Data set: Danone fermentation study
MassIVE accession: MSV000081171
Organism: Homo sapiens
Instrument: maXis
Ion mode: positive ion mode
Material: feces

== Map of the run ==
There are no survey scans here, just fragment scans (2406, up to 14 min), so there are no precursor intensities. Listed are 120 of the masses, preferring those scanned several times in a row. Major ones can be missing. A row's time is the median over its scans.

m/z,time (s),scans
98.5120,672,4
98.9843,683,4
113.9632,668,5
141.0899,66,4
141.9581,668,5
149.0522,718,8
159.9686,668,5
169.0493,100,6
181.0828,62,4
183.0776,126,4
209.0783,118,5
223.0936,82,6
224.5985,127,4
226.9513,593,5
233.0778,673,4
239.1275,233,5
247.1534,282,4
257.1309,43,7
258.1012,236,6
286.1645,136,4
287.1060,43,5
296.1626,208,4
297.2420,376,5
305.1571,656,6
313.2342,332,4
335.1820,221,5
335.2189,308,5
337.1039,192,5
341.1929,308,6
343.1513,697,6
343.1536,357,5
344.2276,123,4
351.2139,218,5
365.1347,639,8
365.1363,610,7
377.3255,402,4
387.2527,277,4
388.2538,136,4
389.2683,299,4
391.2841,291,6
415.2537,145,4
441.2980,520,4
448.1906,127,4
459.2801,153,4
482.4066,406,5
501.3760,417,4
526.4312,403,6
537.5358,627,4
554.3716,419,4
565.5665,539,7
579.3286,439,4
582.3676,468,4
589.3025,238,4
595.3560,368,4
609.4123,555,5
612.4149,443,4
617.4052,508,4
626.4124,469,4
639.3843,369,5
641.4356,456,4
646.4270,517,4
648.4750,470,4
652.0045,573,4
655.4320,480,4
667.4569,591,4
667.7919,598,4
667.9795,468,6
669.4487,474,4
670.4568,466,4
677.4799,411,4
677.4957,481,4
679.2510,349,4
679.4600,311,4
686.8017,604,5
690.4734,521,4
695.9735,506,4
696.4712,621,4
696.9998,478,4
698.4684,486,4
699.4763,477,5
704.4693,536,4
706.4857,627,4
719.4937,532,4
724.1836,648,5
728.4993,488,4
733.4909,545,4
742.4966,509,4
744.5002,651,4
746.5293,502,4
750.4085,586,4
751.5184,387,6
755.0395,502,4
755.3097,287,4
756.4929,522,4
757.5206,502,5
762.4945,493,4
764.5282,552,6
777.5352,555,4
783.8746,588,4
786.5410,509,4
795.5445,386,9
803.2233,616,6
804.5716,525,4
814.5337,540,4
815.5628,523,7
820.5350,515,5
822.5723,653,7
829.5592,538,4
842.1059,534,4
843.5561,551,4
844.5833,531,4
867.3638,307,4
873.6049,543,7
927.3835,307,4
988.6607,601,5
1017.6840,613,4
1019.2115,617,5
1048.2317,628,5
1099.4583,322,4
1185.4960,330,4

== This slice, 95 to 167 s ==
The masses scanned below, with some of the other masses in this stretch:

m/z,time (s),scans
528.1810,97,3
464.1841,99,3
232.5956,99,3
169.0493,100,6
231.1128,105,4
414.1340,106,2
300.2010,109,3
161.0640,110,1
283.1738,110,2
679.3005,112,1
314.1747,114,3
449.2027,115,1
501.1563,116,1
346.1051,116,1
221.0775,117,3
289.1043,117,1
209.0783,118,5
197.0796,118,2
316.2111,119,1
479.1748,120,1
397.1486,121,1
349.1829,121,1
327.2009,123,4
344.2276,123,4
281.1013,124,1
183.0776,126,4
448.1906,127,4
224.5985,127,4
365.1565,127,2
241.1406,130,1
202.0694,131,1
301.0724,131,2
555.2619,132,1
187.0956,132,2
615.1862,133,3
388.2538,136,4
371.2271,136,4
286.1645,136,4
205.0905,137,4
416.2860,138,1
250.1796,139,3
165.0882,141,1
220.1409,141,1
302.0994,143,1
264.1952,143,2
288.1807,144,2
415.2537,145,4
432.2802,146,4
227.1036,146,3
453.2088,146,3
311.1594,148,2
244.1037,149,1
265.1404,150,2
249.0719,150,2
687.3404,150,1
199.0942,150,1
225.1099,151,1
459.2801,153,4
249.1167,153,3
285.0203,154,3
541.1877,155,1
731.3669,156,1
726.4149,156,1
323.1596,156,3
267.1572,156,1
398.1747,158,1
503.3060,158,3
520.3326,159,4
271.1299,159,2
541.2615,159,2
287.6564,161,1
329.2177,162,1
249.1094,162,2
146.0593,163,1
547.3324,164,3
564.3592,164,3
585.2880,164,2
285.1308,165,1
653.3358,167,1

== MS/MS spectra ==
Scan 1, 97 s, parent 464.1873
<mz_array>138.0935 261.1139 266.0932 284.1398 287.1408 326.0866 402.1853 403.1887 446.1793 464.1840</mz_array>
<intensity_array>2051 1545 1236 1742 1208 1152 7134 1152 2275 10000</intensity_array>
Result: Unassigned.

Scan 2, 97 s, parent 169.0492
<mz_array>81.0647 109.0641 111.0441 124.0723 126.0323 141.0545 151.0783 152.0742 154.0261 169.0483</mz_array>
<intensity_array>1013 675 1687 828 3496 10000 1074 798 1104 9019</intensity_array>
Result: [M+H]+ of C8H8O4, probably 2,6-Dimethoxyquinone, COC1=CC(=O)C=C(OC)C1=O. Estimated probability 0.70. Class: Organooxygen compounds.
Possible structures for C8H8O4 [M+H]+ (probability):
  2,6-Dimethoxyquinone, COC1=CC(=O)C=C(OC)C1=O 70%
  2,5-Dimethoxy-1,4-benzoquinone, COC1=CC(=O)C(OC)=CC1=O 8%
  3,5-dimethoxycyclohexa-3,5-diene-1,2-dione, COC1=CC(=O)C(=O)C(OC)=C1 3%
  4,5-dimethoxycyclohexa-3,5-diene-1,2-dione, COC1=CC(=O)C(=O)C=C1OC 3%
  not listed 16%

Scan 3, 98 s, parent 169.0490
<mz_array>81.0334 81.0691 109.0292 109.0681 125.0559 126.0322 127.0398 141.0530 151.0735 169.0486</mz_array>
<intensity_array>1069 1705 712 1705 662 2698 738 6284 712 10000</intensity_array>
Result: Likely formula C8H8O4 ([M+H]+, ion C8H9O4+).

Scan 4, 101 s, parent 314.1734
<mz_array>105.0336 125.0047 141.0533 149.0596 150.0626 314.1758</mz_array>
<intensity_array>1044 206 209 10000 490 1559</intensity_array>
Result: Candidate ion formulas, none certain: C19H24NO3+, score 0.30.

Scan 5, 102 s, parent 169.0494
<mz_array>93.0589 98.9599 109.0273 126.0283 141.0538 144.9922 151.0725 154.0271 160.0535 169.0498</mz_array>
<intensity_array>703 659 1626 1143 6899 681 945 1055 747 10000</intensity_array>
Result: Likely formula C8H8O4 ([M+H]+, ion C8H9O4+). Estimated probability 0.89.
Possible structures for C8H8O4 [M+H]+ (probability):
  2,6-Dimethoxyquinone, COC1=CC(=O)C=C(OC)C1=O 29%
  3-methoxy-6-methylcyclohex-5-ene-1,2,4-trione, COC1C(=O)C=C(C)C(=O)C1=O 11%
  3-methoxy-5-methylcyclohex-5-ene-1,2,4-trione, COC1C(=O)C(=O)C=C(C)C1=O 8%
  not listed 52%

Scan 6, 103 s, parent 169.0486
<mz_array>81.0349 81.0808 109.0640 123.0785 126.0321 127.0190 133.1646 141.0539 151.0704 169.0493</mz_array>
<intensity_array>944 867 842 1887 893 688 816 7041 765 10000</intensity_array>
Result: Likely formula C8H8O4 ([M+H]+, ion C8H9O4+). This scan alone may not settle the call. Estimated probability 0.80.
Possible structures for C8H8O4 [M+H]+ (probability):
  2-hydroxy-5-methoxy-3-methylcyclohexa-2,5-diene-1,4-dione, COC1=CC(=O)C(O)=C(C)C1=O 4%
  3-methoxy-5-methylcyclohex-5-ene-1,2,4-trione, COC1C(=O)C(=O)C=C(C)C1=O 4%
  (2-hydroxy-4-methoxyphenyl) formate, COc1ccc(OC=O)c(O)c1 3%
  not listed 89%

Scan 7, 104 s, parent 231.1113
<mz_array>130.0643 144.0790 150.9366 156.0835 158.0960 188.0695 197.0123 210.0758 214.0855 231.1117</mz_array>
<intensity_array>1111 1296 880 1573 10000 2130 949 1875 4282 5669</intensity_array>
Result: Likely formula C13H14N2O2 ([M+H]+, ion C13H15N2O2+). This scan alone may not settle the call. Estimated probability 0.78.
Possible structures for C13H14N2O2 [M+H]+ (probability):
  Tetrahydroharman-3-carboxylic acid, CC1NC(C(=O)O)Cc2c1[nH]c1ccccc21 29%
  not listed 71%

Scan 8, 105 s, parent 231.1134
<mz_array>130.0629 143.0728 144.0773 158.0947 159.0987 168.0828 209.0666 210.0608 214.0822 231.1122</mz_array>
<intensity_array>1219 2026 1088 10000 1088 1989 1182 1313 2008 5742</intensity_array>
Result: The ion is C13H15N2O2+. This scan alone may not settle the call. Some main peaks are unassigned, so the spectrum may be mixed.

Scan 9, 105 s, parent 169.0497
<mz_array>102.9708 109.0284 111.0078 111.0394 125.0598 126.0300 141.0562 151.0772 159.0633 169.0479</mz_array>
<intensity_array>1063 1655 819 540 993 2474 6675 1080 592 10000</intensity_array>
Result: The ion is C8H9O4+. This scan alone may not settle the call.

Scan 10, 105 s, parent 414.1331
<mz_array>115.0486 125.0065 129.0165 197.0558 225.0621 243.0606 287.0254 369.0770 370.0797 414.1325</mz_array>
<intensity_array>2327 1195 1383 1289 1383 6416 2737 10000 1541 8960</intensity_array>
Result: Unassigned.

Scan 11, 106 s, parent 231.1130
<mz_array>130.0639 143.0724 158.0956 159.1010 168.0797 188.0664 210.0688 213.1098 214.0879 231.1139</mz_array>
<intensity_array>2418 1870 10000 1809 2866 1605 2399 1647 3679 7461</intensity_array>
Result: Small ions: 158.0956 C11H12N+, 130.0639 C9H8N+. Possible markers: 130.0639 (indole methylene).

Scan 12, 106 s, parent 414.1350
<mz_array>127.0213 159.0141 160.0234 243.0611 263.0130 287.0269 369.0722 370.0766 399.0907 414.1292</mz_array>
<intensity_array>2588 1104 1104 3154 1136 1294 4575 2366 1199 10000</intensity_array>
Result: No annotation.

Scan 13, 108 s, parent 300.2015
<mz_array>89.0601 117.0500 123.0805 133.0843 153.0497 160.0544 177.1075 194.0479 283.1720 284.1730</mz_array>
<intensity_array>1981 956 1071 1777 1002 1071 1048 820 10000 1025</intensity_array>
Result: Best ion formula, uncertain: C12H30NO7+. This scan alone may not settle the call.

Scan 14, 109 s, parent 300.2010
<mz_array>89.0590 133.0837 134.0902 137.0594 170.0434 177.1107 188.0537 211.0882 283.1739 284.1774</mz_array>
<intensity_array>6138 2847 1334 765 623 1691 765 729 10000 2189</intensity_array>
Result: Tentatively Hexaethylene glycol, OCCOCCOCCOCCOCCOCCO (C12H26O7, [M+NH4]+). This scan alone may not settle the call. Estimated probability 0.54.
Possible structures for C12H26O7 [M+NH4]+ (probability):
  Hexaethylene glycol, OCCOCCOCCOCCOCCOCCO 54%
  not listed 46%

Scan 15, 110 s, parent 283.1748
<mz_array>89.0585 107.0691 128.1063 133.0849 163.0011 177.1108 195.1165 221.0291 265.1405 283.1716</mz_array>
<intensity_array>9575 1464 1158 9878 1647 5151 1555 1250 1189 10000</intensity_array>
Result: Comes out with scan 14, and together they fit one molecule, C12H26O7, as [M+NH4]+ there and [M+H]+ here. Going by this scan only: Small ions: 107.0691 C4H11O3+.

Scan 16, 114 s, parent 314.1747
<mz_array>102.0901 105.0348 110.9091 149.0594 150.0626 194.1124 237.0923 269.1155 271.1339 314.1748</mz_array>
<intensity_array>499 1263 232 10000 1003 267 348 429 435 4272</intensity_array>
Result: Candidate ion formulas, none certain: C19H24NO3+, score 0.93.

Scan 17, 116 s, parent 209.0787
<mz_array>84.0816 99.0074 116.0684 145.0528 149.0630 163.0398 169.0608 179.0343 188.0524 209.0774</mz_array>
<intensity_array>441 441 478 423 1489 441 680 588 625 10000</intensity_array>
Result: Small ions: 99.0074 C4H3O3+.

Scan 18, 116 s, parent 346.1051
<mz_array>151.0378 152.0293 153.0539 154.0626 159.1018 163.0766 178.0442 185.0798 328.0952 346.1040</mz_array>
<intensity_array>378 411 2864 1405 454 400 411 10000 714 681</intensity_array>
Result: Best ion formula, uncertain: C19H17NNaO4+. Estimated probability 0.57.

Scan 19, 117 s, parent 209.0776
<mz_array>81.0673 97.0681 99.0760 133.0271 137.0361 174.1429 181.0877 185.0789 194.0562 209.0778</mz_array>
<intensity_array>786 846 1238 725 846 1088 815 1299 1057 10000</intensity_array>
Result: Best ion formula, uncertain: C9H14NaO4+. This scan alone may not settle the call.

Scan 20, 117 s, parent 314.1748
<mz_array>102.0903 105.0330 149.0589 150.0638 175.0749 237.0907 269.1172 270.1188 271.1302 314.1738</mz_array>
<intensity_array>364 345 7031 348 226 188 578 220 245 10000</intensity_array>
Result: Best ion formula, uncertain: C19H24NO3+. The call may need more than this one scan. Estimated probability 0.64.

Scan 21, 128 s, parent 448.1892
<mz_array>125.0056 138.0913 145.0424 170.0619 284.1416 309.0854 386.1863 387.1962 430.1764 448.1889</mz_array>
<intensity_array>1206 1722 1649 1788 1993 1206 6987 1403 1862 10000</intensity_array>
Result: Best ion formula, uncertain: C22H30N3O5S+. Estimated probability 0.78.

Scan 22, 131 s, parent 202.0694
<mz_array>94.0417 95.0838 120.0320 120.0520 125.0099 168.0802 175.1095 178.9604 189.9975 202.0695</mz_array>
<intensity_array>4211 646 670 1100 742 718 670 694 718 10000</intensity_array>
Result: Neutral losses: H2S to 168.0802.

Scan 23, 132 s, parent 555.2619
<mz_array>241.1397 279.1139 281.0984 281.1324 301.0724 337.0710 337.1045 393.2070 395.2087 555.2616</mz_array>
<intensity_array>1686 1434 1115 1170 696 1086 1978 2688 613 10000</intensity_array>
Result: Neutral losses: C6H10O5 to 393.2070.

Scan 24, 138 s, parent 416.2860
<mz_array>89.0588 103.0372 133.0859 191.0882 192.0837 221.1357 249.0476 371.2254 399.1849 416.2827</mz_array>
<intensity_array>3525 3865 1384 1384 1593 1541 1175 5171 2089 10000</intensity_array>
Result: Small ions: 133.0859 C6H13O3+, 89.0588 C4H9O2+. Possible markers: 133.0859 (polyethylene glycol unit), 89.0588 (polyethylene glycol unit).

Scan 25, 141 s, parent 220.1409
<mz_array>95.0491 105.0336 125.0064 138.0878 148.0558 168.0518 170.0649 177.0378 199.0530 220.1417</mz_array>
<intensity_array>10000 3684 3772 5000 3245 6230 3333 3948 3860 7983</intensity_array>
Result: Small ions: 95.0491 C6H7O+.

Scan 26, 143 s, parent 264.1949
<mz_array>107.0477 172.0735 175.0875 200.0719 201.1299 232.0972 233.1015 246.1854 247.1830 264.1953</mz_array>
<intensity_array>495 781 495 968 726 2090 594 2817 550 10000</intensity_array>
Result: Best ion formula, uncertain: C16H26NO2+.

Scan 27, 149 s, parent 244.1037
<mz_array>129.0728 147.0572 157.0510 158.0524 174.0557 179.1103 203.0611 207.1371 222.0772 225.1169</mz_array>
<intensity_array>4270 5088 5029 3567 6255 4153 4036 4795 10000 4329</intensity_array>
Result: Not annotated.

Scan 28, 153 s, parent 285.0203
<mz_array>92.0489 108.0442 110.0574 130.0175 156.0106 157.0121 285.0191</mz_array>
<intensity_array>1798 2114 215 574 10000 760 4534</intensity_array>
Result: Putatively Sulfachloropyridazine (C10H9ClN4O2S, [M+H]+): Nc1ccc(S(=O)(=O)Nc2ccc(Cl)nn2)cc1 Ambiguous: Sulfaclozine (Nc1ccc(S(=O)(=O)Nc2cncc(Cl)n2)cc1) fits too. (Benzenoids / Benzene and substituted derivatives)

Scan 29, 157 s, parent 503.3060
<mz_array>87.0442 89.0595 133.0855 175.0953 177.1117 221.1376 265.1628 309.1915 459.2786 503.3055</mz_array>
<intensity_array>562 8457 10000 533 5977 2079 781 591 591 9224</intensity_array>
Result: Putatively undecaethylene glycol (C22H46O12, [M+H]+): OCCOCCOCCOCCOCCOCCOCCOCCOCCOCCOCCO. Belongs to Organic oxygen compounds > Organooxygen compounds.

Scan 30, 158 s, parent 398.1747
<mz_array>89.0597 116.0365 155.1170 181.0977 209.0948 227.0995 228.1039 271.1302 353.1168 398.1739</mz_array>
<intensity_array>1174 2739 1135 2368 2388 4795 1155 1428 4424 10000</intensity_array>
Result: Neutral losses: C2H7N to 353.1168. Small ions: 89.0597 C4H9O2+. Possible markers: 89.0597 (polyethylene glycol unit).

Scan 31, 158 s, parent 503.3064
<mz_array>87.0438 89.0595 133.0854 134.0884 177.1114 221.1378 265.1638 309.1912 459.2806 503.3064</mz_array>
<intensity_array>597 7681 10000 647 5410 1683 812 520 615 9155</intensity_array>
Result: Neutral formula C22H46O12 ([M+H]+); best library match undecaethylene glycol, SMILES OCCOCCOCCOCCOCCOCCOCCOCCOCCOCCOCCO.

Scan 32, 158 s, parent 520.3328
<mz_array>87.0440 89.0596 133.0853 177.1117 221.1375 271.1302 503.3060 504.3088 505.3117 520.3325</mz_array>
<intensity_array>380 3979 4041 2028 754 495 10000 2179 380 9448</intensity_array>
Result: Comes out with scan 29, and the two masses fit one molecule, C22H46O12, as [M+H]+ there and [M+NH4]+ here. Level 3: C22H46O12 | [M+NH4]+ | undecaethylene glycol or isomer | OCCOCCOCCOCCOCCOCCOCCOCCOCCOCCOCCO

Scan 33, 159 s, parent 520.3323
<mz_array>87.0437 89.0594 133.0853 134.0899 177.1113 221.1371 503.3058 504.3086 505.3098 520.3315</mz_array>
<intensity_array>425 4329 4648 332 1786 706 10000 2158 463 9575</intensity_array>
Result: Appears at about the same time as scan 29, and the two masses fit one molecule, C22H46O12, as [M+H]+ there and [M+NH4]+ here. [M+NH4]+ of C22H46O12. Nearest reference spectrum undecaethylene glycol, C(COCCOCCOCCOCCOCCO)OCCOCCOCCOCCOCCO; the fit is partial, so an isomer is as likely.

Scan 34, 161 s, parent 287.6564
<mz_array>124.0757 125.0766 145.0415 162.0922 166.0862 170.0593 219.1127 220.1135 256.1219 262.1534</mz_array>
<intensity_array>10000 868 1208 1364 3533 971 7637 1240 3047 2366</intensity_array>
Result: Unknown.

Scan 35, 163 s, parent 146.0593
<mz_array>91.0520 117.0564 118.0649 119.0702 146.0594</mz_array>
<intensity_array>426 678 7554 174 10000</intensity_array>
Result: The ion is C9H8NO+. Estimated probability 1.00.

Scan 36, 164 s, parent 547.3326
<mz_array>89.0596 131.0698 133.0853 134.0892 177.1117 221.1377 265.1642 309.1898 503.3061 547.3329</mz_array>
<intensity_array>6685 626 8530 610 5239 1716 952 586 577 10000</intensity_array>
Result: The ion is C24H51O13+. Estimated probability 0.99.

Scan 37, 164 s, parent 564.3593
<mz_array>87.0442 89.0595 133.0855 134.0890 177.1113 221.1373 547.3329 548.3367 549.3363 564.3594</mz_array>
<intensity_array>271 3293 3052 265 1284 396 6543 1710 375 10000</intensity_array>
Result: Level 3: C24H50O13 | [M+NH4]+ | dodecaethylene glycol or isomer | OCCOCCOCCOCCOCCOCCOCCOCCOCCOCCOCCOCCO

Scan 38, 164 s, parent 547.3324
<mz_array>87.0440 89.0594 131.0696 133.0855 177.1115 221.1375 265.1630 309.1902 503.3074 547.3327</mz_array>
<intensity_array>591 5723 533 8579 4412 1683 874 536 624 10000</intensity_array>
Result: Comes out with scan 37, and together they fit one molecule, C24H50O13, as [M+NH4]+ there and [M+H]+ here. That would make the ion C24H51O13+.

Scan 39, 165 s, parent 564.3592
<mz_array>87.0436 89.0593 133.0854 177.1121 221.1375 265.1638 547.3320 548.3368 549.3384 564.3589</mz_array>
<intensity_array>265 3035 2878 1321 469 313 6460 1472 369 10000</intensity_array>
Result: C24H50O13, [M+NH4]+: dodecaethylene glycol or an isomer (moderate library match). OCCOCCOCCOCCOCCOCCOCCOCCOCCOCCOCCOCCO

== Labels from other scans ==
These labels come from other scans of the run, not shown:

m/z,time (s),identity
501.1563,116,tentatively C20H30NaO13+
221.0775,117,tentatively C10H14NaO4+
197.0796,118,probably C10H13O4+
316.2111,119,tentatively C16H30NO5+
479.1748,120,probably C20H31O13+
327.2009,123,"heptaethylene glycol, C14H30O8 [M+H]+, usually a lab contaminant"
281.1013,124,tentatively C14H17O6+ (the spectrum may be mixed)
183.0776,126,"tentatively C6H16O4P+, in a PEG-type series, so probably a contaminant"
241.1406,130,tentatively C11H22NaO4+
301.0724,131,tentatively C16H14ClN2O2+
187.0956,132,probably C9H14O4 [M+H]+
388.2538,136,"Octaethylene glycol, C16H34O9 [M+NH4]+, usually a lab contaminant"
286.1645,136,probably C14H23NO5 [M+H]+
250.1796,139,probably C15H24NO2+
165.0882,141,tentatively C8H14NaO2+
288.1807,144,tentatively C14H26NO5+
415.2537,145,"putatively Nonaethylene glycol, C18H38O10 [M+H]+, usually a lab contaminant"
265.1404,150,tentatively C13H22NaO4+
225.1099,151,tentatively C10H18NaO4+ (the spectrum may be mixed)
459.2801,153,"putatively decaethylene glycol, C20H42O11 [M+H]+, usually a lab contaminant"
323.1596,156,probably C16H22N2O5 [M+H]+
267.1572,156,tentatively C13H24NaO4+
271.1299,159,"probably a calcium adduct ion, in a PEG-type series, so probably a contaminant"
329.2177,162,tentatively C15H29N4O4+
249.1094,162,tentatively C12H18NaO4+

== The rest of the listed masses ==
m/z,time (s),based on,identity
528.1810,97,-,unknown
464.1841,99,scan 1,unknown
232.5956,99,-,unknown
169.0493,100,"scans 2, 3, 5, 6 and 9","likely 2,6-Dimethoxyquinone, C8H8O4 [M+H]+"
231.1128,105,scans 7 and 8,probably C13H14N2O2 [M+H]+
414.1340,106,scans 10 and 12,unknown
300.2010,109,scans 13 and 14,"tentatively Hexaethylene glycol, C12H26O7 [M+NH4]+, usually a lab contaminant"
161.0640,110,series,"probably a PEG-type polymer or detergent, in a series with steps of C2H4O"
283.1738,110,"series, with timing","probably [M+H]+ of the molecule that gives 300.2010 (tentatively Hexaethylene glycol), usually a lab contaminant"
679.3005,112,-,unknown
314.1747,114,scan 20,tentatively C19H24NO3+
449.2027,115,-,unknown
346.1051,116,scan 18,tentatively C19H17NNaO4+
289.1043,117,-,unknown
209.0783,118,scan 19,tentatively C9H14NaO4+
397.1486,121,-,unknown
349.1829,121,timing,"probably [M+Na]+ of the molecule that gives 327.2009 (heptaethylene glycol), usually a lab contaminant"
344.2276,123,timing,"probably [M+NH4]+ of the molecule that gives 327.2009 (heptaethylene glycol), usually a lab contaminant"
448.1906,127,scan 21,tentatively C22H30N3O5S+
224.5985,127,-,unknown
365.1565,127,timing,"probably [M+K]+ of the molecule that gives 327.2009 (heptaethylene glycol), usually a lab contaminant"
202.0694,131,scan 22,unknown
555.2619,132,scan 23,unknown
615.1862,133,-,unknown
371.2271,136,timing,"probably [M+H]+ of the molecule that gives 388.2538 (Octaethylene glycol), usually a lab contaminant"
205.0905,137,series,"probably a PEG-type polymer or detergent, in a series with steps of C2H4O"
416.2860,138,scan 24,unknown
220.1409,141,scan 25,unknown
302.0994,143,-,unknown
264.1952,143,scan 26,tentatively C16H26NO2+
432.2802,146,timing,"probably [M+NH4]+ of the molecule that gives 415.2537 (putatively Nonaethylene glycol), usually a lab contaminant"
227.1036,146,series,"probably a PEG-type polymer or detergent, in a series with steps of C2H4O"
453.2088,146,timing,"probably [M+K]+ of the molecule that gives 415.2537 (putatively Nonaethylene glycol), usually a lab contaminant"
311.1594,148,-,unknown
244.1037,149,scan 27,unknown
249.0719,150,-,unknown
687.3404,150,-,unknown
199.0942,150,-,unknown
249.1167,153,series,"probably a PEG-type polymer or detergent, in a series with steps of C2H4O"
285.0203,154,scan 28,"putatively Sulfachloropyridazine or an isomer, C10H9ClN4O2S [M+H]+, often an added standard"
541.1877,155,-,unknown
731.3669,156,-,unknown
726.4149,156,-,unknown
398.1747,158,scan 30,unknown
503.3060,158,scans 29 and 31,"putatively undecaethylene glycol, C22H46O12 [M+H]+, usually a lab contaminant"
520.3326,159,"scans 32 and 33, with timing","probably [M+NH4]+ of the molecule that gives 503.3060 (putatively undecaethylene glycol), usually a lab contaminant"
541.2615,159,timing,"probably [M+K]+ of the molecule that gives 503.3060 (putatively undecaethylene glycol), usually a lab contaminant"
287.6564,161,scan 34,unknown
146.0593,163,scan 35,C9H8NO+
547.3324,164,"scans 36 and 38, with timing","probably [M+H]+ of the molecule that gives 564.3592 (tentatively dodecaethylene glycol or an isomer), usually a lab contaminant"
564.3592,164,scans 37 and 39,"tentatively dodecaethylene glycol or an isomer, C24H50O13 [M+NH4]+, usually a lab contaminant"
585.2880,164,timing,"probably [M+K]+ of the molecule that gives 564.3592 (tentatively dodecaethylene glycol or an isomer), usually a lab contaminant"
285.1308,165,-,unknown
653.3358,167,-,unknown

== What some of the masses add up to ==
- At 109 s, 2 masses probably come from one molecule, tentatively Hexaethylene glycol (C12H26O7), usually a lab contaminant: 300.2010 [M+NH4]+ and 283.1738 [M+H]+.
- At 123 s, 4 masses probably come from one molecule, heptaethylene glycol (C14H30O8), usually a lab contaminant: 327.2009 [M+H]+, 349.1829 [M+Na]+, 344.2276 [M+NH4]+ and 365.1565 [M+K]+.
- At 136 s, 2 masses probably come from one molecule, Octaethylene glycol (C16H34O9), usually a lab contaminant: 388.2538 [M+NH4]+ and 371.2271 [M+H]+.
- At 145 s, 3 masses probably come from one molecule, putatively Nonaethylene glycol (C18H38O10), usually a lab contaminant: 415.2537 [M+H]+, 432.2802 [M+NH4]+ and 453.2088 [M+K]+.
- At 158 s, 3 masses probably come from one molecule, putatively undecaethylene glycol (C22H46O12), usually a lab contaminant: 503.3060 [M+H]+, 520.3326 [M+NH4]+ and 541.2615 [M+K]+.
- At 164 s, 3 masses probably come from one molecule, tentatively dodecaethylene glycol or an isomer (C24H50O13), usually a lab contaminant: 564.3592 [M+NH4]+, 547.3324 [M+H]+ and 585.2880 [M+K]+.